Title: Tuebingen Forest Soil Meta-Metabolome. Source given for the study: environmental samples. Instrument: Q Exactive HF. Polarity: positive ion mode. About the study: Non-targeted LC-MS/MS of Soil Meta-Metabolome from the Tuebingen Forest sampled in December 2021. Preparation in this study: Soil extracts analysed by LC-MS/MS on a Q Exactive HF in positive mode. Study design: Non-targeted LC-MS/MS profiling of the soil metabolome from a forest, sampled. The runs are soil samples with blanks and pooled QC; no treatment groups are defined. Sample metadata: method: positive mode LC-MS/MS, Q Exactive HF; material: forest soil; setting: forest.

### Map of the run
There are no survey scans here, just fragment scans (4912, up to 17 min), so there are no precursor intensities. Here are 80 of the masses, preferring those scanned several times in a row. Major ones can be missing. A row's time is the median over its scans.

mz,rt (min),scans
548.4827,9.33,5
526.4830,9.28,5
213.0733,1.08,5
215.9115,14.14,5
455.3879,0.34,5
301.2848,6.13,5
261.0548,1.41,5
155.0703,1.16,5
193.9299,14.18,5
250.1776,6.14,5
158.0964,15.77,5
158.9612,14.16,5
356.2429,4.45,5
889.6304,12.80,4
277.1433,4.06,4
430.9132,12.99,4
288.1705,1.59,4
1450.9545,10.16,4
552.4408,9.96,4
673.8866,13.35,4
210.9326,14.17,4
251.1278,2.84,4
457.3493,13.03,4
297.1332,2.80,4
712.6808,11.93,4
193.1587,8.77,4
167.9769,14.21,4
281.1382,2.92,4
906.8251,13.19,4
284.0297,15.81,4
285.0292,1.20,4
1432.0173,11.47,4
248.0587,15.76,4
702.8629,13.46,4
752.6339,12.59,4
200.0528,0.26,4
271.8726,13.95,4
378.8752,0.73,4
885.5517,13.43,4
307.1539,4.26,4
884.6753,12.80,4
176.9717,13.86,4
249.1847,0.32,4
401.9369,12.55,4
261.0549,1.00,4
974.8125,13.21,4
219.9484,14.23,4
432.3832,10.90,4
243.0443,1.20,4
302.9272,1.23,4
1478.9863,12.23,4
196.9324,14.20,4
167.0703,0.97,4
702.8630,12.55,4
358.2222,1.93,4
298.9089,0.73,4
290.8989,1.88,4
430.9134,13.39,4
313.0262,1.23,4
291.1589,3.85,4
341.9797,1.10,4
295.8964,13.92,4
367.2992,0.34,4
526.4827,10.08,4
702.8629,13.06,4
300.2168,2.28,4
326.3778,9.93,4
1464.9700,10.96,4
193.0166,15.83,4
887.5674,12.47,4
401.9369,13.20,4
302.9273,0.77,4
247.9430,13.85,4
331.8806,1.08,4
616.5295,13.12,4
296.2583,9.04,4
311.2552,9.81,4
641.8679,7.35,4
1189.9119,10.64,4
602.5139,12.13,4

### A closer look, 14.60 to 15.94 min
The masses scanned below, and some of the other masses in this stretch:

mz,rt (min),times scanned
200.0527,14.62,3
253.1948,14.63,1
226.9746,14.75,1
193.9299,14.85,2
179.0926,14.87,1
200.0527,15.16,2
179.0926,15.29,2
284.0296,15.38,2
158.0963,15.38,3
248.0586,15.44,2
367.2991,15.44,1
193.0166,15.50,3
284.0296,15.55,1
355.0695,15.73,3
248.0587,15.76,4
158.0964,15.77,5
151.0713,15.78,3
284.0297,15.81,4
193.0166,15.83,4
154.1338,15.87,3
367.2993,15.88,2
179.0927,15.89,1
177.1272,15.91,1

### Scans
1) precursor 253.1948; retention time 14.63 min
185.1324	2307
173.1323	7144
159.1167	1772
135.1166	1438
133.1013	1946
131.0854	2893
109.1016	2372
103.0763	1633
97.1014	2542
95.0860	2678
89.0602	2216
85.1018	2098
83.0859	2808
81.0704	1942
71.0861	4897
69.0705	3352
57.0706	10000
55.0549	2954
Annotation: Tentative composition C19H25+.
Peaks:
  55.0549: C4H7+
  57.0706: C4H9+
  69.0705: C5H9+
  71.0861: C5H11+
  81.0704: C6H9+
  83.0859: C6H11+
  85.1018: C6H13+
  95.0860: C7H11+
  97.1014: C7H13+
  109.1016: C8H13+
  131.0854: C10H11+
  135.1166: C10H15+
  159.1167: C12H15+
  173.1323: C13H17+
  185.1324: C14H17+

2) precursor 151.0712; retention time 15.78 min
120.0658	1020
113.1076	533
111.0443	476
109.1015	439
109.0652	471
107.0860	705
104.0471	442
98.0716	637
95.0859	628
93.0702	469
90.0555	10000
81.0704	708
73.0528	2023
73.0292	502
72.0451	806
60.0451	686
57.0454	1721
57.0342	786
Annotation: Tentative composition C4H11N2O4+.
Peaks:
  57.0342: C3H5O+
  57.0454: C2H5N2+
  60.0451: C2H6NO+
  72.0451: C3H6NO+
  73.0292: C3H5O2+
  90.0555: C3H8NO2+

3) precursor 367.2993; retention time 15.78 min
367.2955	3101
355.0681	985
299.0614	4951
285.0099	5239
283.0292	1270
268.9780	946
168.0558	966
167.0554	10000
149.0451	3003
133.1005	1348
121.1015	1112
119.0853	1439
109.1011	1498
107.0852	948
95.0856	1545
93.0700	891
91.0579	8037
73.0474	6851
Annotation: Low-mass fragments fit 149.0451 C5H9O5+, 119.0853 C9H11+, 109.1011 C8H13+, 95.0856 C7H11+, 93.0700 C7H9+.

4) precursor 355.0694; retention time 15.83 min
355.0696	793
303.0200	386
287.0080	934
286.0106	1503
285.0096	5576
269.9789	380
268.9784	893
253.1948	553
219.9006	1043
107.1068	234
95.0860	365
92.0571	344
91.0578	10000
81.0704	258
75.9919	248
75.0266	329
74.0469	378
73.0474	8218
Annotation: Likely siloxane background ion.

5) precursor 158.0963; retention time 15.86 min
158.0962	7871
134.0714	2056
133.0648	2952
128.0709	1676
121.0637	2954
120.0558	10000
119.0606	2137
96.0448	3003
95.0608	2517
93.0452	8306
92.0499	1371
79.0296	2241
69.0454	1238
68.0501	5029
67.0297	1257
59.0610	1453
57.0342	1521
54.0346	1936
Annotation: Low-mass fragments fit 92.0499 C6H6N+, 68.0501 C4H6N+.

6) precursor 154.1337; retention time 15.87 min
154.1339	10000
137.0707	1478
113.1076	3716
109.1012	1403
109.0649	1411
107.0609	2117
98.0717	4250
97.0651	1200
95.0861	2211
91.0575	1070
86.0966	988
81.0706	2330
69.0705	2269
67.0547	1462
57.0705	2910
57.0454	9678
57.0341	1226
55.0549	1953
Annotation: Tentative composition C8H16N3+.
Peaks:
  55.0549: C4H7+
  57.0454: C2H5N2+
  57.0705: C4H9+
  67.0547: C5H7+
  69.0705: C5H9+
  81.0706: C6H9+
  86.0966: C5H12N+
  95.0861: C7H11+
  98.0717: C4H8N3+
  113.1076: C6H13N2+
  154.1339: C8H16N3+ (precursor)

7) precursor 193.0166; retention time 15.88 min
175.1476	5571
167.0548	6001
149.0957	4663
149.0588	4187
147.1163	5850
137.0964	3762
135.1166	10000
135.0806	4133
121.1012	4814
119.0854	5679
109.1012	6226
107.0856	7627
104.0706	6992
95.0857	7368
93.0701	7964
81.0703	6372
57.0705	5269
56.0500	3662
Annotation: Unknown.

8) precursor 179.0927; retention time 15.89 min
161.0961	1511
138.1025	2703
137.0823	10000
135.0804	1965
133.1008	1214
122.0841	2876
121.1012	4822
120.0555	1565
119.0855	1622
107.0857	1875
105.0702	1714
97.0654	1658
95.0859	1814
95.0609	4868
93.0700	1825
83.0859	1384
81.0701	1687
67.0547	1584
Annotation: Likely formula C8H10N4O ([M+H]+, ion C8H11N4O+). A better scan would help confirm this.
Peaks:
  67.0547: C5H7+
  81.0701: C6H9+
  83.0859: C6H11+
  95.0609: C5H7N2+
  97.0654: C6H9O+
  120.0555: C6H6N3+
  122.0841: C7H10N2+•
  135.0804: C7H9N3+•
  137.0823: C6H9N4+

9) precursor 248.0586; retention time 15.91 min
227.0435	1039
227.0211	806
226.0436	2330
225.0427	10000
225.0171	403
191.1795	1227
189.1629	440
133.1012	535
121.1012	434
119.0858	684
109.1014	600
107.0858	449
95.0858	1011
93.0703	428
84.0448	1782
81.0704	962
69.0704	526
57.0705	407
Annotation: Likely siloxane background ion.

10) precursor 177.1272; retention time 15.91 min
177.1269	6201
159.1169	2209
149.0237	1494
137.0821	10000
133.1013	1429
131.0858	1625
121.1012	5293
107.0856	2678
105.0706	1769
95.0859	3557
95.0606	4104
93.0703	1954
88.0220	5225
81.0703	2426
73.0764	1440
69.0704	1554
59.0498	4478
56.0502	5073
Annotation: Composition C12H17O+; not identified further.
Peaks:
  59.0498: C3H7O+
  69.0704: C5H9+
  81.0703: C6H9+
  93.0703: C7H9+
  95.0859: C7H11+
  105.0706: C8H9+
  107.0856: C8H11+
  131.0858: C10H11+
  159.1169: C12H15+
  177.1269: C12H17O+ (precursor)

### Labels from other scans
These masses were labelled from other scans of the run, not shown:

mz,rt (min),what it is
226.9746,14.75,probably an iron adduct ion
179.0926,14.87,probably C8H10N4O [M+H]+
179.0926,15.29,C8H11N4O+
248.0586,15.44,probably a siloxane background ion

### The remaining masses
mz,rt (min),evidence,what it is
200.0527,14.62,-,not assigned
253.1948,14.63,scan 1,tentatively C19H25+
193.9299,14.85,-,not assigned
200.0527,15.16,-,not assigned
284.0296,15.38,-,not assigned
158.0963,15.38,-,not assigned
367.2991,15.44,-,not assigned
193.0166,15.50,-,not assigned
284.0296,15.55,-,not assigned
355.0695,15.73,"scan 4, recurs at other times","probably a siloxane background ion (perhaps background, or a peak's tail)"
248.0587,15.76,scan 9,probably a siloxane background ion
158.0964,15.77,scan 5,not assigned
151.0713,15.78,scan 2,tentatively C4H11N2O4+
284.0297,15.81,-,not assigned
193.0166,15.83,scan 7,not assigned
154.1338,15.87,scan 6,tentatively C8H16N3+
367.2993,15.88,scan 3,not assigned
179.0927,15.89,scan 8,probably C8H10N4O [M+H]+
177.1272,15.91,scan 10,C12H17O+